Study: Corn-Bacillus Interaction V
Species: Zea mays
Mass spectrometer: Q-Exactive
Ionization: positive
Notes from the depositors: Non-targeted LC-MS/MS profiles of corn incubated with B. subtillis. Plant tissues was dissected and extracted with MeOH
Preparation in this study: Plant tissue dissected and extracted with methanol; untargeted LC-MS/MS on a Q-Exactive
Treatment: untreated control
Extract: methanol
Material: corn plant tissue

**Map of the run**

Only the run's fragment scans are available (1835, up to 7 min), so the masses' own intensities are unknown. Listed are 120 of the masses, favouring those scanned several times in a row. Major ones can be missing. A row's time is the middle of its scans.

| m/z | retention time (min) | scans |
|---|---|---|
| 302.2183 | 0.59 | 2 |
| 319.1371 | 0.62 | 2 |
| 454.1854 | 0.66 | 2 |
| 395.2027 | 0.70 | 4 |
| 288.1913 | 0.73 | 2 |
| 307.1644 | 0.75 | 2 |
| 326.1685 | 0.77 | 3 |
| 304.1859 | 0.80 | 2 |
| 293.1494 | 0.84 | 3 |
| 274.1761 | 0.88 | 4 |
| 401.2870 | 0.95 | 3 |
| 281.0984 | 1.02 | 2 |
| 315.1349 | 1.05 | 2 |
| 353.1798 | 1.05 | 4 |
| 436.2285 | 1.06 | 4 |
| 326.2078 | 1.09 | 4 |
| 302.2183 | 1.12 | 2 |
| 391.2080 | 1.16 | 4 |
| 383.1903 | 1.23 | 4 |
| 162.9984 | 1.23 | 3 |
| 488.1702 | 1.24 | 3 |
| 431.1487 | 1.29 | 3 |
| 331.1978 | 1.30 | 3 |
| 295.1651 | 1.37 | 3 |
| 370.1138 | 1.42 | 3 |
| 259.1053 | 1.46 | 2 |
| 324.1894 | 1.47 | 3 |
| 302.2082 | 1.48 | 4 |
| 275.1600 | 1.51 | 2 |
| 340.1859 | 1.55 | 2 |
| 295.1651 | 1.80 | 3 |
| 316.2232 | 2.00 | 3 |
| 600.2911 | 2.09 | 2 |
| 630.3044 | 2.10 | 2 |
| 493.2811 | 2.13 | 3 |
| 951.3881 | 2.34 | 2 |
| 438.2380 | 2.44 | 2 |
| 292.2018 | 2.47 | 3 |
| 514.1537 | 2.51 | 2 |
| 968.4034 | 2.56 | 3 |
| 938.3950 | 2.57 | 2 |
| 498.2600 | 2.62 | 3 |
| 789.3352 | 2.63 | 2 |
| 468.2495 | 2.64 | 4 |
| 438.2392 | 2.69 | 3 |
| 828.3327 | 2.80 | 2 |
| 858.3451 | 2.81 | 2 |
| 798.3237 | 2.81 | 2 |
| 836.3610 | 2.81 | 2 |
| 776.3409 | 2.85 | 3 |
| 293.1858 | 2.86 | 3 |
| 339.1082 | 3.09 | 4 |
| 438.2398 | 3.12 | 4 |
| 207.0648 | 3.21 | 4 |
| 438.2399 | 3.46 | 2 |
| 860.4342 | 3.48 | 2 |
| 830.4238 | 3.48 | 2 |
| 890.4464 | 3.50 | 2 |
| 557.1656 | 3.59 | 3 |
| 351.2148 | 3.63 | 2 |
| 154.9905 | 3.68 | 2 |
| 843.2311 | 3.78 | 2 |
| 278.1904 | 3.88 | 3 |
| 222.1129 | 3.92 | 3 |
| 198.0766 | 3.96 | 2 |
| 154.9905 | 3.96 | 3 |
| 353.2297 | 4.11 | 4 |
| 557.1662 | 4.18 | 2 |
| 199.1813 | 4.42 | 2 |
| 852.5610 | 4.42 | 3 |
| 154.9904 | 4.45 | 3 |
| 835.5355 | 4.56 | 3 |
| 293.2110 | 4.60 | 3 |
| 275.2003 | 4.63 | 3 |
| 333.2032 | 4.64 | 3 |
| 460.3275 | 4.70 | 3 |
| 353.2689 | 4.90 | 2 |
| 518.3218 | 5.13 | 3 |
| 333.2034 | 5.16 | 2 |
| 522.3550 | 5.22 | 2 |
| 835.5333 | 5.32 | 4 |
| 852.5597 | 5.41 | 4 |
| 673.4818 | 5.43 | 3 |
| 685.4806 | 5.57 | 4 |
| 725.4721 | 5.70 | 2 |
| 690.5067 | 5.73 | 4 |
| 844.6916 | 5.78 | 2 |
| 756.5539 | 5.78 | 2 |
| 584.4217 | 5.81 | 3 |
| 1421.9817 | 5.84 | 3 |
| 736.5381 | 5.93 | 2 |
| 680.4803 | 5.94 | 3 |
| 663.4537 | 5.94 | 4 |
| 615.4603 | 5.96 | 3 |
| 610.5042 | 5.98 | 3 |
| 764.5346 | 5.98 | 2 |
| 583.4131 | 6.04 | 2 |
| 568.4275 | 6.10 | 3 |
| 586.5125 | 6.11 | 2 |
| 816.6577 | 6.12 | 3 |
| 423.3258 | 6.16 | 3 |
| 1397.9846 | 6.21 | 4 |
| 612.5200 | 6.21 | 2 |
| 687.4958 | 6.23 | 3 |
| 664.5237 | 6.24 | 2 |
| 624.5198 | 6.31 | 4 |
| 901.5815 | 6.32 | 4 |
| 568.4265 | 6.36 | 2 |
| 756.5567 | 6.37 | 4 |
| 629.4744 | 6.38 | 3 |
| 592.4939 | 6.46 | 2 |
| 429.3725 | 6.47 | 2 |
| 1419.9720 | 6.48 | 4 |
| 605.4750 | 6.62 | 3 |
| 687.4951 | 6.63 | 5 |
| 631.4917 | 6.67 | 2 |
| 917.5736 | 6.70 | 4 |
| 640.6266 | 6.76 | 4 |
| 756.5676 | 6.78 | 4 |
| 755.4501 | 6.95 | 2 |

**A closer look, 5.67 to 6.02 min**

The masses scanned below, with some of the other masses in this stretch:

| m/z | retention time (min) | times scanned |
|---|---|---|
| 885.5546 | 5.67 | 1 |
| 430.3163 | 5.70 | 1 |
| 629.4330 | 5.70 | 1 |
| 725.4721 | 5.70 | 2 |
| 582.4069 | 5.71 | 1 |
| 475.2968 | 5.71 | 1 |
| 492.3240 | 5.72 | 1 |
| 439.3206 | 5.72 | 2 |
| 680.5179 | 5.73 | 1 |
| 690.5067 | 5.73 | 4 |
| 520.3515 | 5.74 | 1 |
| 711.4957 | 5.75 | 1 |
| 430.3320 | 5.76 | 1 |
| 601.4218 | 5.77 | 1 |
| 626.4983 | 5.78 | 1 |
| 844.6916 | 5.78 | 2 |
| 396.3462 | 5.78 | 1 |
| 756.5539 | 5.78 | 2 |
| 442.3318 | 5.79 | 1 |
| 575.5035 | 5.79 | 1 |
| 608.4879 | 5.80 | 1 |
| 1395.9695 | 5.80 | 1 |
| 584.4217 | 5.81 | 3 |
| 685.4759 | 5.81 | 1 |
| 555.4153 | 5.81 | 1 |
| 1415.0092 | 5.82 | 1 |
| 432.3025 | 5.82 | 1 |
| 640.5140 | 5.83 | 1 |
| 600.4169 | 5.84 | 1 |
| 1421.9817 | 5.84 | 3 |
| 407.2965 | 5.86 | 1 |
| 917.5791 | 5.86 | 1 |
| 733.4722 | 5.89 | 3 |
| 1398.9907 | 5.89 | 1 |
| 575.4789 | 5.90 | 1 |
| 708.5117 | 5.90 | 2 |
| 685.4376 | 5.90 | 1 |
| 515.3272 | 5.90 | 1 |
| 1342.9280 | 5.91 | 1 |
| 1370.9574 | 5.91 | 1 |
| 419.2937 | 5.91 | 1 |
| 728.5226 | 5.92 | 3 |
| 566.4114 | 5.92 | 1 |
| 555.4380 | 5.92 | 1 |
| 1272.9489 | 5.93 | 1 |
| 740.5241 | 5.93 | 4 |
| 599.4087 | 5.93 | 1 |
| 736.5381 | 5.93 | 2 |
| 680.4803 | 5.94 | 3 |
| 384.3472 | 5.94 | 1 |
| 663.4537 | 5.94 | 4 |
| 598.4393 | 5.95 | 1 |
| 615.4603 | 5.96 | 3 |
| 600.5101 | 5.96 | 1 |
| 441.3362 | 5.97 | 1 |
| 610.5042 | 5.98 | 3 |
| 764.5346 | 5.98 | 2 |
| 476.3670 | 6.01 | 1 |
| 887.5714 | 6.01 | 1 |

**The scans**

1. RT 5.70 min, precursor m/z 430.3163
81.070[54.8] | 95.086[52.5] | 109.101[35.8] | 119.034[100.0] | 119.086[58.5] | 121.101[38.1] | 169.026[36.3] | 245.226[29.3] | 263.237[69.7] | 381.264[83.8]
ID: Ion C23H44NO6+, likely [M+NH4]+ of C23H40O6; structure open. (p = 0.97). Likely class: Fatty Acyls.
Annotated peaks: m/z 81.070 C6H9+; m/z 95.086 C7H11+; m/z 109.101 C8H13+; m/z 119.034 C4H7O4+; m/z 119.086 C9H11+; m/z 121.101 C9H13+; m/z 263.237 C18H31O+ (loss of C5H13NO5); m/z 381.264 C22H37O5+
Candidates for C23H40O6 [M+NH4]+, with the chance of each: COC(=O)CCCCCCCC=CCCCCCCCCOC(=O)CCC(=O)O (in silico), p=0.12; CCCCCC(OC(=O)CCCC(=O)O)C(O)CC=CCCCCCCCC=O, p=0.05; other, p=0.83

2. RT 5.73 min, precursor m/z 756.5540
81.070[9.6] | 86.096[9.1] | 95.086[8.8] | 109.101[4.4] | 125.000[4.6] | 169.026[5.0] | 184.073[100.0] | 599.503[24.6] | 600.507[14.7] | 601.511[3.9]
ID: Lipid: PC 34:3 (C42H78NO8P, [M+H]+).
Annotated peaks: m/z 81.070 C6H9+; m/z 86.096 C5H12N+; m/z 95.086 C7H11+; m/z 109.101 C8H13+; m/z 125.000 C2H6O4P+; m/z 169.026 C4H10O5P+; m/z 184.073 C5H15NO4P+; m/z 599.503 C39H67O4+

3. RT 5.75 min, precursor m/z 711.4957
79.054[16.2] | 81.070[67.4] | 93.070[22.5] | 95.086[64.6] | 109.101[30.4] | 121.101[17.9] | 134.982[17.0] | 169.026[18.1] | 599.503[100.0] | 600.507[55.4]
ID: [M+H]+ of C40H71O8P; a weak lead is CCCCCC=CCC=CCCCCCCCC(=O)OCC(COP(=O)(O)OC)OC(=O)CCCCCCCC=CCC=CCCCCC or something close to it. (p = 0.56). Likely class: Glycerophospholipids.
Annotated peaks: m/z 79.054 C6H7+; m/z 81.070 C6H9+; m/z 93.070 C7H9+; m/z 95.086 C7H11+; m/z 109.101 C8H13+; m/z 121.101 C9H13+; m/z 169.026 C4H10O5P+; m/z 599.503 C39H67O4+ (loss of CH5O4P)

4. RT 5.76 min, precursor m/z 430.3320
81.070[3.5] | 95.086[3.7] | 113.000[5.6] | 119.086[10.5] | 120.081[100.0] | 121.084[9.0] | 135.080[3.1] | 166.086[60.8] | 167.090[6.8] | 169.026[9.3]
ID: Ion C27H44NO3+, likely [M+H]+ of C27H43NO3; structure open. (p = 0.97). Likely class: Carboxylic acids and derivatives.
Annotated peaks: m/z 119.086 C9H11+; m/z 120.081 C8H10N+; m/z 166.086 C9H12NO2+

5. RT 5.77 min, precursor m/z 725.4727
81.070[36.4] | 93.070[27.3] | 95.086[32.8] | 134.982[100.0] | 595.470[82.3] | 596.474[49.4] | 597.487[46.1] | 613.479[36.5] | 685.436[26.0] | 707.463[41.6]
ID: Mass differences fit H2O to 707.463. Low-mass fragments fit 95.086 C7H11+, 93.070 C7H9+, 81.070 C6H9+. No formula scored well. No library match.

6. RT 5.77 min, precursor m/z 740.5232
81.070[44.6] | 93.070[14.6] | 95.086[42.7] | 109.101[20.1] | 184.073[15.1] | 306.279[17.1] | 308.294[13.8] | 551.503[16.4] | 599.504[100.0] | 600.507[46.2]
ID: Composition C41H75NO8P+; not identified further. (p = 1.00). Likely class: Glycerophospholipids.
Annotated peaks: m/z 81.070 C6H9+; m/z 93.070 C7H9+; m/z 95.086 C7H11+; m/z 109.101 C8H13+; m/z 184.073 C5H15NO4P+; m/z 306.279 C20H36NO+; m/z 308.294 C20H38NO+; m/z 551.503 C35H67O4+ (loss of C6H8NO4P); m/z 599.504 C39H67O4+ (loss of C2H8NO4P)

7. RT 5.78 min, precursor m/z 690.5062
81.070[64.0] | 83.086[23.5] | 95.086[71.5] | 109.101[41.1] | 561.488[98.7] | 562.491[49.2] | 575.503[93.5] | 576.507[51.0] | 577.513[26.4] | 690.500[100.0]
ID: Low-mass fragments fit 109.101 C8H13+, 95.086 C7H11+, 83.086 C6H11+, 81.070 C6H9+. No formula scored well. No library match. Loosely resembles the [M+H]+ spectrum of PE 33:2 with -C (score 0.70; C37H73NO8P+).

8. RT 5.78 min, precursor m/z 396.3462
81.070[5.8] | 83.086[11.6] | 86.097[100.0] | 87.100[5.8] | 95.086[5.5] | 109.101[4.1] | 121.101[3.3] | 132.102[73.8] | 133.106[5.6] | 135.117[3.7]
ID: Lipid FA 18:1 amide of leucine (C24H45NO3, [M+H]+), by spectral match. Belongs to N-acyl amide.
Annotated peaks: m/z 81.070 C6H9+; m/z 83.086 C6H11+; m/z 86.097 C5H12N+; m/z 95.086 C7H11+; m/z 109.101 C8H13+; m/z 121.101 C9H13+; m/z 132.102 C6H14NO2+; m/z 135.117 C10H15+

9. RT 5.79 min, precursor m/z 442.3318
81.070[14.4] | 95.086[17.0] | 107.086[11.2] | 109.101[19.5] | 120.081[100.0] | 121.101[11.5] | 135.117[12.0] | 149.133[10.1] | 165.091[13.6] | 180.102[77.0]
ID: Ion C28H44NO3+, likely [M+H]+ of C28H43NO3; structure open. (p = 0.94).
Annotated peaks: m/z 81.070 C6H9+; m/z 95.086 C7H11+; m/z 107.086 C8H11+; m/z 109.101 C8H13+; m/z 120.081 C8H10N+; m/z 121.101 C9H13+; m/z 135.117 C10H15+; m/z 149.133 C11H17+; m/z 165.091 C10H13O2+; m/z 180.102 C10H14NO2+

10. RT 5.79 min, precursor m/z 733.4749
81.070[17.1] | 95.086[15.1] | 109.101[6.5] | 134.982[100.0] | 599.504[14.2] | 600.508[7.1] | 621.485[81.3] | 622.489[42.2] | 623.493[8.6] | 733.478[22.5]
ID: [M+Na]+ of C40H71O8P; a weak lead is CCCCCC=CCC=CCCCCCCCC(=O)OCC(COP(=O)(O)OC)OC(=O)CCCCCCCC=CCC=CCCCCC or something close to it. (p = 0.61).
Annotated peaks: m/z 81.070 C6H9+; m/z 95.086 C7H11+; m/z 109.101 C8H13+; m/z 134.982 CH5NaO4P+; m/z 733.478 C40H71NaO8P+ (precursor)

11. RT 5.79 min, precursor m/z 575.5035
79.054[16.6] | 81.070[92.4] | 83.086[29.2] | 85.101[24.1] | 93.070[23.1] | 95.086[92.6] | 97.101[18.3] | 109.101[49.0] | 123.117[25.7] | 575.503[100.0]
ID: Candidate ion formulas, none certain: C37H67O4+ 0.75. If C37H67O4+: fragments: 123.117 C9H15+, 109.101 C8H13+, 97.101 C7H13+, 95.086 C7H11+, 93.070 C7H9+, 85.101 C6H13+, 83.086 C6H11+, 81.070 C6H9+, 79.054 C6H7+. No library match.

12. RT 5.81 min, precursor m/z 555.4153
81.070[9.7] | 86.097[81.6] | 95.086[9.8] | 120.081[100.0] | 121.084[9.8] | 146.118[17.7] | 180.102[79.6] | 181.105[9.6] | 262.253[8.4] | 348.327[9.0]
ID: Tentative composition C34H55N2O4+. (p = 0.79).
Annotated peaks: m/z 81.070 C6H9+; m/z 86.097 C5H12N+; m/z 95.086 C7H11+; m/z 120.081 C8H10N+; m/z 146.118 C7H16NO2+; m/z 180.102 C10H14NO2+; m/z 262.253 C18H32N+; m/z 348.327 C23H42NO+

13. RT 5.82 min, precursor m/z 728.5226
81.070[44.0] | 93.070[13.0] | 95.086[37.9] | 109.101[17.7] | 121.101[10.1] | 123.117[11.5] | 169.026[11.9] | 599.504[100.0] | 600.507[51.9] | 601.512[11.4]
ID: [M+NH4]+ of C40H71O8P; probably CCCCCC=CCC=CCCCCCCCC(=O)OCC(COP(=O)(O)OC)OC(=O)CCCCCCCC=CCC=CCCCCC or a near isomer. (p = 0.73).
Annotated peaks: m/z 81.070 C6H9+; m/z 93.070 C7H9+; m/z 95.086 C7H11+; m/z 109.101 C8H13+; m/z 121.101 C9H13+; m/z 123.117 C9H15+; m/z 169.026 C4H10O5P+; m/z 599.504 C39H67O4+

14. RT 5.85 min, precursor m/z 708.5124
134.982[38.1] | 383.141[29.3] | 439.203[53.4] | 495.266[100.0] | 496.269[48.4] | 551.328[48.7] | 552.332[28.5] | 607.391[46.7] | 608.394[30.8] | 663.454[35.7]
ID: Mass differences fit C2H7N to 663.454. No formula scored well. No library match.

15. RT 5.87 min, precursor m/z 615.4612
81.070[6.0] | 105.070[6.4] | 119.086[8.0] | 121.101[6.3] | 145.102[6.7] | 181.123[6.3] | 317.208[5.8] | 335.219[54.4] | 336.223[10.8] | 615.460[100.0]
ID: Tentative composition C36H64NaO6+. This ion alone may not settle the call. (p = 0.57).
Annotated peaks: m/z 81.070 C6H9+; m/z 105.070 C8H9+; m/z 119.086 C9H11+; m/z 121.101 C9H13+; m/z 145.102 C11H13+; m/z 181.123 C11H17O2+; m/z 317.208 C18H30NaO3+; m/z 335.219 C18H32NaO4+; m/z 615.460 C36H64NaO6+ (precursor)

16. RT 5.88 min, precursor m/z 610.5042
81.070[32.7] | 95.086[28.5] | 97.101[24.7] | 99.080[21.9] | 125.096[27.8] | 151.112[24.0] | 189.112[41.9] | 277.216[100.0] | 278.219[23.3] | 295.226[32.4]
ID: Ion C36H68NO6+, likely [M+NH4]+ of C36H64O6; structure open. (p = 0.75).
Annotated peaks: m/z 81.070 C6H9+; m/z 95.086 C7H11+; m/z 97.101 C7H13+; m/z 99.080 C6H11O+; m/z 125.096 C8H13O+; m/z 151.112 C10H15O+; m/z 189.112 C9H17O4+; m/z 277.216 C18H29O2+; m/z 295.226 C18H31O3+

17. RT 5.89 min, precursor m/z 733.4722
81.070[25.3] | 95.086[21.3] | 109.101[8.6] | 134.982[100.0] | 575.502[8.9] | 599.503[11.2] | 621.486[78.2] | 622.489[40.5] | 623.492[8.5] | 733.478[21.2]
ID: [M+Na]+ of C40H71O8P; a weak lead is CCCCCC=CCC=CCCCCCCCC(=O)OCC(COP(=O)(O)OC)OC(=O)CCCCCCCC=CCC=CCCCCC or something close to it. A better scan would help confirm this. (p = 0.50).
Annotated peaks: m/z 81.070 C6H9+; m/z 95.086 C7H11+; m/z 109.101 C8H13+; m/z 134.982 CH5NaO4P+; m/z 733.478 C40H71NaO8P+ (precursor)

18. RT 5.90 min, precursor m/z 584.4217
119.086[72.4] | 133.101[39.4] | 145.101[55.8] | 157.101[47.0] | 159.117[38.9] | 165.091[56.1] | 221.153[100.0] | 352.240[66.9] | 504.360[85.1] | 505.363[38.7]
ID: Low-mass fragments fit 159.117 C12H15+, 157.101 C12H13+, 145.101 C11H13+, 133.101 C10H13+, 119.086 C9H11+. No formula scored well. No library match.

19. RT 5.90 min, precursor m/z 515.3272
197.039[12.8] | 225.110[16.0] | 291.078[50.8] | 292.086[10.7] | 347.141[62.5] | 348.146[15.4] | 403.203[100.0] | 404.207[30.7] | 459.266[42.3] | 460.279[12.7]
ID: Ion C31H48O4P+, likely [M+H]+ of C31H47O4P; structure open. (p = 0.88).
Annotated peaks: m/z 291.078 C15H16O4P+; m/z 292.086 C15H17O4P+•; m/z 347.141 C19H24O4P+ (loss of C12H24); m/z 403.203 C23H32O4P+ (loss of C8H16); m/z 459.266 C27H40O4P+ (loss of C4H8)
Candidates for C31H47O4P [M+H]+, with the chance of each: CC(=O)CP(=O)(Oc1ccc(C(C)(C)C)cc1C(C)(C)C)Oc1ccc(C(C)(C)C)cc1C(C)(C)C (in silico), p=0.06; CC(C)(C)c1cc2c(c(C(C)(C)C)c1)OP(=O)(O)Oc1c(cc(C(C)(C)C)cc1C(C)(C)C)CCC2, p=0.06; other, p=0.88

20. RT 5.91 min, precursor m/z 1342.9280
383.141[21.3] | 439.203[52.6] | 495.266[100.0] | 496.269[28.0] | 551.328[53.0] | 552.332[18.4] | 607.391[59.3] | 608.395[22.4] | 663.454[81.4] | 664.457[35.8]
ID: Tentative composition C84H130NO8P2+. This ion alone may not settle the call. Much of the strong signal is not assigned to this ion.

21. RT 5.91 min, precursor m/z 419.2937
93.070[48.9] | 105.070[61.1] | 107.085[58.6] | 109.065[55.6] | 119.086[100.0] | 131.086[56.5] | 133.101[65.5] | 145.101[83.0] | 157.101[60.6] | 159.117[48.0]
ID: Candidate ion formulas, none certain: C29H39O2+ 0.64; C21H43N2O4S+ 0.15. If C29H39O2+: assigned ions: 159.117 C12H15+, 157.101 C12H13+, 145.101 C11H13+, 133.101 C10H13+, 131.086 C10H11+, 119.086 C9H11+, 109.065 C7H9O+, 107.085 C8H11+, 105.070 C8H9+, 93.070 C7H9+. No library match.

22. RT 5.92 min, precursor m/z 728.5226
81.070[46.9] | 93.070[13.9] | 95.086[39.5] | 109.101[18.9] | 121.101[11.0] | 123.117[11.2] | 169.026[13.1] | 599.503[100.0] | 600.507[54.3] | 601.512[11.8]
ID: [M+NH4]+ of C40H71O8P; probably CCCCCC=CCC=CCCCCCCCC(=O)OCC(COP(=O)(O)OC)OC(=O)CCCCCCCC=CCC=CCCCCC or a near isomer. (p = 0.72).
Annotated peaks: m/z 81.070 C6H9+; m/z 93.070 C7H9+; m/z 95.086 C7H11+; m/z 109.101 C8H13+; m/z 121.101 C9H13+; m/z 123.117 C9H15+; m/z 169.026 C4H10O5P+; m/z 599.503 C39H67O4+

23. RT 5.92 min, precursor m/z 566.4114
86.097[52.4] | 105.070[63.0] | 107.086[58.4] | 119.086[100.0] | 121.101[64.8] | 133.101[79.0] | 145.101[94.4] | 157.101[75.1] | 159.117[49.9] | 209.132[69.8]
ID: Low-mass fragments fit 159.117 C12H15+, 157.101 C12H13+, 145.101 C11H13+, 133.101 C10H13+, 121.101 C9H13+, 119.086 C9H11+, 107.086 C8H11+, 105.070 C8H9+, 86.097 C5H12N+. No formula scored well. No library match.

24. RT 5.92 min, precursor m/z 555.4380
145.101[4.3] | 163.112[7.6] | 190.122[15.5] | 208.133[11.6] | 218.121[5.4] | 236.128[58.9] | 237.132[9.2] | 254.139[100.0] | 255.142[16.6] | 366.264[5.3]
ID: Tentative composition C31H59N2O6+. (p = 0.57).
Annotated peaks: m/z 145.101 C11H13+; m/z 163.112 C11H15O+; m/z 190.122 C12H16NO+; m/z 208.133 C12H18NO2+; m/z 236.128 C13H18NO3+; m/z 254.139 C13H20NO4+; m/z 366.264 C21H36NO4+ (loss of C10H23NO2)

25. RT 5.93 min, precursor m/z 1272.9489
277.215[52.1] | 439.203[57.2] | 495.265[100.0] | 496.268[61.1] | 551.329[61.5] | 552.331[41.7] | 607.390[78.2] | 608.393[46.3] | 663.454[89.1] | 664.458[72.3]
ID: No formula scored well. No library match.

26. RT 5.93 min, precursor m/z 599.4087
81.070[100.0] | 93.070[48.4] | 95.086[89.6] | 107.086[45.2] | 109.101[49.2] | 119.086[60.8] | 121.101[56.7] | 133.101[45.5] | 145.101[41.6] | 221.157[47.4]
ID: Tentative composition C40H55O4+. (p = 0.72).
Annotated peaks: m/z 81.070 C6H9+; m/z 93.070 C7H9+; m/z 95.086 C7H11+; m/z 107.086 C8H11+; m/z 109.101 C8H13+; m/z 119.086 C9H11+; m/z 121.101 C9H13+; m/z 133.101 C10H13+; m/z 145.101 C11H13+

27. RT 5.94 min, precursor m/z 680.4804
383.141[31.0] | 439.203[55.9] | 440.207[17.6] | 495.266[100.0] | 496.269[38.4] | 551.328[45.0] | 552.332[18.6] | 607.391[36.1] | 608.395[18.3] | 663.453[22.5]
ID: [M+NH4]+ of C42H63O4P, probably Tris(2,4-di-tert-butylphenyl)phosphate, CC(C)(C)c1ccc(OP(=O)(Oc2ccc(C(C)(C)C)cc2C(C)(C)C)Oc2ccc(C(C)(C)C)cc2C(C)(C)C)c(C(C)(C)C)c1. (p = 0.79). Likely class: Organic phosphoric acids and derivatives.
Annotated peaks: m/z 383.141 C22H24O4P+; m/z 439.203 C26H32O4P+; m/z 495.266 C30H40O4P+ (loss of C12H27N); m/z 551.328 C34H48O4P+ (loss of C8H19N); m/z 607.391 C38H56O4P+ (loss of C4H11N); m/z 608.395 C38H57O4P+•; m/z 663.453 C42H64O4P+ (loss of NH3)
Candidates for C42H63O4P [M+NH4]+, with the chance of each: Tris(2,4-di-tert-butylphenyl)phosphate, CC(C)(C)c1ccc(OP(=O)(Oc2ccc(C(C)(C)C)cc2C(C)(C)C)Oc2ccc(C(C)(C)C)cc2C(C)(C)C)c(C(C)(C)C)c1, p=0.79; other, p=0.21

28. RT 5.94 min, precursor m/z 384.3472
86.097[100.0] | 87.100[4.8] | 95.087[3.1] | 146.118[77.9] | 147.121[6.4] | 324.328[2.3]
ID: Ion C23H46NO3+, likely [M+H]+ of C23H45NO3; structure open. (p = 0.99). Likely class: Carboxylic acids and derivatives.
Annotated peaks: m/z 86.097 C5H12N+; m/z 146.118 C7H16NO2+
Candidates for C23H45NO3 [M+H]+, with the chance of each: methyl (2S)-2-(hexadecanoylamino)-4-methylpentanoate, CCCCCCCCCCCCCCCC(=O)NC(CC(C)C)C(=O)OC, p=0.17; other, p=0.83

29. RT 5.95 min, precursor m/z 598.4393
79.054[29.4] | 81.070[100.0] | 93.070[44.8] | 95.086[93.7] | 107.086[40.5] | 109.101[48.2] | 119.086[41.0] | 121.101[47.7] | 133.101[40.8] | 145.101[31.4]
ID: Low-mass fragments fit 145.101 C11H13+, 133.101 C10H13+, 121.101 C9H13+, 119.086 C9H11+, 109.101 C8H13+, 107.086 C8H11+, 95.086 C7H11+, 93.070 C7H9+, 81.070 C6H9+, 79.054 C6H7+. No formula scored well. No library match.

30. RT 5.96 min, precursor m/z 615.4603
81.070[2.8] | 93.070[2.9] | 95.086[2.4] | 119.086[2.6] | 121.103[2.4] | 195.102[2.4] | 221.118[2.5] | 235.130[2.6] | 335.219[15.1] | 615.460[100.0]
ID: Elutes with scan 16, and the two masses fit one molecule, C36H64O6, as [M+NH4]+ there and [M+Na]+ here. So this ion is probably C36H64NaO6+.
Annotated peaks: m/z 81.070 C6H9+; m/z 93.070 C7H9+; m/z 95.086 C7H11+; m/z 119.086 C9H11+; m/z 195.102 C11H15O3+; m/z 221.118 C13H17O3+; m/z 235.130 C12H20NaO3+; m/z 335.219 C18H32NaO4+; m/z 615.460 C36H64NaO6+ (precursor)

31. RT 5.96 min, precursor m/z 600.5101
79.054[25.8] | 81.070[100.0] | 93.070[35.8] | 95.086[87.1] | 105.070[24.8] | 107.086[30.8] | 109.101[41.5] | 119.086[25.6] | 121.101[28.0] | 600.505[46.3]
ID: Low-mass fragments fit 121.101 C9H13+, 119.086 C9H11+, 109.101 C8H13+, 107.086 C8H11+, 105.070 C8H9+, 95.086 C7H11+, 93.070 C7H9+, 81.070 C6H9+, 79.054 C6H7+. Candidate ion formulas, none certain: C35H71NO4P+ 0.12. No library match.

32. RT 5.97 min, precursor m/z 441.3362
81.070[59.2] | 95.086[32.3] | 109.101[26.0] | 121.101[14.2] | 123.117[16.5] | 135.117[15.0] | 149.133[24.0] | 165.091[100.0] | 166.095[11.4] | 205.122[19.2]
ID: Ion C29H45O3+, likely [M+H]+ of C29H44O3; structure open. (p = 0.80). Likely class: Prenol lipids.
Annotated peaks: m/z 81.070 C6H9+; m/z 95.086 C7H11+; m/z 109.101 C8H13+; m/z 121.101 C9H13+; m/z 123.117 C9H15+; m/z 135.117 C10H15+; m/z 149.133 C11H17+; m/z 165.091 C10H13O2+; m/z 205.122 C13H17O2+
Candidates for C29H44O3 [M+H]+, with the chance of each: Vatiquinone, CC(C)=CCCC(C)=CCCC(C)=CCCC(C)(O)CCC1=C(C)C(=O)C(C)=C(C)C1=O, p=0.41; 13'-hydroxy-alpha-tocotrienol, CC(=CCCC(C)=CCCC(C)=CCCC1(C)CCc2c(C)c(O)c(C)c(C)c2O1)CO, p=0.13; CC(C)=CCCC(C)=CCCC(C)=CCCC1(C)CCc2c(CO)c(O)c(C)c(C)c2O1, p=0.06; other, p=0.40

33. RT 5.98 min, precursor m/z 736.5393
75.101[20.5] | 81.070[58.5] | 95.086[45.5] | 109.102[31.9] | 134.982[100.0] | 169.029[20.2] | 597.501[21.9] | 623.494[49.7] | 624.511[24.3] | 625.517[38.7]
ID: Low-mass fragments fit 109.102 C8H13+, 95.086 C7H11+, 81.070 C6H9+. No formula scored well. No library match.

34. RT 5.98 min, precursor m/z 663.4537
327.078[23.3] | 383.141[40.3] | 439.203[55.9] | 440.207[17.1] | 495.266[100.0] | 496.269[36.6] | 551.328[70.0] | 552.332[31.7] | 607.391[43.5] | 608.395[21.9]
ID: Elutes with scan 27, and together they fit one molecule, C42H63O4P, as [M+NH4]+ there and [M+H]+ here. Neutral formula C42H63O4P ([M+H]+); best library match Tris(2,4-di-tert-butylphenyl)phosphate, SMILES CC(C)(C)c1ccc(OP(=O)(Oc2ccc(C(C)(C)C)cc2C(C)(C)C)Oc2ccc(C(C)(C)C)cc2C(C)(C)C)c(C(C)(C)C)c1. Class: Organic phosphoric acids and derivatives.
Annotated peaks: m/z 327.078 C18H16O4P+; m/z 383.141 C22H24O4P+; m/z 439.203 C26H32O4P+; m/z 495.266 C30H40O4P+ (loss of C12H24); m/z 551.328 C34H48O4P+ (loss of C8H16); m/z 607.391 C38H56O4P+ (loss of C4H8); m/z 608.395 C38H57O4P+•

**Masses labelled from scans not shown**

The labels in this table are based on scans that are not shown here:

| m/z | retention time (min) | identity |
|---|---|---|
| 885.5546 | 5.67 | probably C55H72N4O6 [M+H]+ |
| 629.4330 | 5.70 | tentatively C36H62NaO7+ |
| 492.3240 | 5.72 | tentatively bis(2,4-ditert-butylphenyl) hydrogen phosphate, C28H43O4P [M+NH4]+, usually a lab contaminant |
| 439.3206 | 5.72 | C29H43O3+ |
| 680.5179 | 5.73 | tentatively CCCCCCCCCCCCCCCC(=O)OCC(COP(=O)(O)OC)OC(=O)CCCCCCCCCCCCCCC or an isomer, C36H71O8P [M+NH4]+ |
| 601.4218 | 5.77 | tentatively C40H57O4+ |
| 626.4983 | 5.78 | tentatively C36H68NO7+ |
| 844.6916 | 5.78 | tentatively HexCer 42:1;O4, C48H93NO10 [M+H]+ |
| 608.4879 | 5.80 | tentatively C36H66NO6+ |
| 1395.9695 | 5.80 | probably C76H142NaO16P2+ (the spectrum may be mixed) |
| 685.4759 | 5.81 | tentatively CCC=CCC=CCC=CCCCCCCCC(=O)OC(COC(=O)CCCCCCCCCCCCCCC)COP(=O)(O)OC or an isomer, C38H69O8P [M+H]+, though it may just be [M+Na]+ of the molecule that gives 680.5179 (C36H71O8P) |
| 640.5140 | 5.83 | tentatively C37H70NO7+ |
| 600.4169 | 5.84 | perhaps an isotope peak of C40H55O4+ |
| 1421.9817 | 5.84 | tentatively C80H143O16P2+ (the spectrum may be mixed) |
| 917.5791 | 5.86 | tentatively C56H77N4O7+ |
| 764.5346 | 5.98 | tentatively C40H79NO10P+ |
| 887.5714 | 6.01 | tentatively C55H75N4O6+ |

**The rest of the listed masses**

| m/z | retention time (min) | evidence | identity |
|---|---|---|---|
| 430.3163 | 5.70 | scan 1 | probably C23H40O6 [M+NH4]+ |
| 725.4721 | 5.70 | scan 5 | not assigned |
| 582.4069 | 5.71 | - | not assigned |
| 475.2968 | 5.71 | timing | probably [M+H]+ of the molecule that gives 492.3240 (C28H43O4P), usually a lab contaminant |
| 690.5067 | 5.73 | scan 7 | not assigned |
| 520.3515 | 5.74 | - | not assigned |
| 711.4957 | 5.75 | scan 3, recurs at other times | tentatively CCCCCC=CCC=CCCCCCCCC(=O)OCC(COP(=O)(O)OC)OC(=O)CCCCCCCC=CCC=CCCCCC or an isomer, C40H71O8P [M+H]+ (perhaps background, or a peak's tail) |
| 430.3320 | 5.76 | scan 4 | probably C27H43NO3 [M+H]+ |
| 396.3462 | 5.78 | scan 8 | putatively FA 18:1 amide of leucine, C24H45NO3 [M+H]+ |
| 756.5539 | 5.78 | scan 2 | PC 34:3, C42H78NO8P [M+H]+ |
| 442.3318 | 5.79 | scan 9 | probably C28H43NO3 [M+H]+ |
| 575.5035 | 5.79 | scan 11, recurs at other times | not assigned (perhaps background, or a peak's tail) |
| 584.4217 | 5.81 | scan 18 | not assigned |
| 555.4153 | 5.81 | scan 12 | tentatively C34H55N2O4+ |
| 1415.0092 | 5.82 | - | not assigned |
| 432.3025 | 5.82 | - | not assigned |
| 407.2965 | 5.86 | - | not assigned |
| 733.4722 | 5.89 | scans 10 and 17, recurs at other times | tentatively CCCCCC=CCC=CCCCCCCCC(=O)OCC(COP(=O)(O)OC)OC(=O)CCCCCCCC=CCC=CCCCCC or an isomer, C40H71O8P [M+Na]+ (perhaps background, or a peak's tail) |
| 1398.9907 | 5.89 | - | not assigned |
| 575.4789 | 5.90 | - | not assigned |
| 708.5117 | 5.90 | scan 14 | not assigned |
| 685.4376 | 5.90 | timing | probably [M+Na]+ of the molecule that gives 663.4537 (putatively Tris(2,4-di-tert-butylphenyl)phosphate), usually a lab contaminant |
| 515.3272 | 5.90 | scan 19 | probably C31H47O4P [M+H]+ |
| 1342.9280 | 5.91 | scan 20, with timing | probably [2M+NH4]+ of the molecule that gives 663.4537 (putatively Tris(2,4-di-tert-butylphenyl)phosphate), usually a lab contaminant |
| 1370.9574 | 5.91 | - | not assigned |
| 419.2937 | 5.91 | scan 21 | not assigned |
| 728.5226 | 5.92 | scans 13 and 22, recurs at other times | likely CCCCCC=CCC=CCCCCCCCC(=O)OCC(COP(=O)(O)OC)OC(=O)CCCCCCCC=CCC=CCCCCC or an isomer, C40H71O8P [M+NH4]+ (perhaps background, or a peak's tail) |
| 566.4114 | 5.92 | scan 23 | not assigned |
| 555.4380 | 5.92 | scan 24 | tentatively C31H59N2O6+ |
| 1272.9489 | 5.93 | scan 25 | not assigned |
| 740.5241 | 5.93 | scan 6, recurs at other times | C41H75NO8P+ (perhaps background, or a peak's tail) |
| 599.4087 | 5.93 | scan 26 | tentatively C40H55O4+ |
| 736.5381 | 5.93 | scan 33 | not assigned |
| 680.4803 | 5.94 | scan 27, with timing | probably [M+NH4]+ of the molecule that gives 663.4537 (putatively Tris(2,4-di-tert-butylphenyl)phosphate), usually a lab contaminant |
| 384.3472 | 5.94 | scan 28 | probably C23H45NO3 [M+H]+ |
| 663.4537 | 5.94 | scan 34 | putatively Tris(2,4-di-tert-butylphenyl)phosphate, C42H63O4P [M+H]+, usually a lab contaminant |
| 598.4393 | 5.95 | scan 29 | not assigned |
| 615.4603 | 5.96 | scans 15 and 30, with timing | probably [M+Na]+ of the molecule that gives 610.5042 (C36H64O6) |
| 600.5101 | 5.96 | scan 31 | not assigned |
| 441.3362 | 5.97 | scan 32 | probably C29H44O3 [M+H]+ |
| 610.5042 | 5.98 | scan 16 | probably C36H64O6 [M+NH4]+ |
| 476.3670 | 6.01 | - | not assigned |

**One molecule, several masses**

- At 5.72 min, 2 masses probably come from one molecule, tentatively bis(2,4-ditert-butylphenyl) hydrogen phosphate (C28H43O4P), usually a lab contaminant: 492.3240 [M+NH4]+ and 475.2968 [M+H]+.
- At 5.94 min, 4 masses probably come from one molecule, putatively Tris(2,4-di-tert-butylphenyl)phosphate (C42H63O4P), usually a lab contaminant: 663.4537 [M+H]+, 685.4376 [M+Na]+, 680.4803 [M+NH4]+ and 1342.9280 [2M+NH4]+.
- At 5.98 min, 2 masses probably come from one molecule, C36H64O6: 610.5042 [M+NH4]+ and 615.4603 [M+Na]+.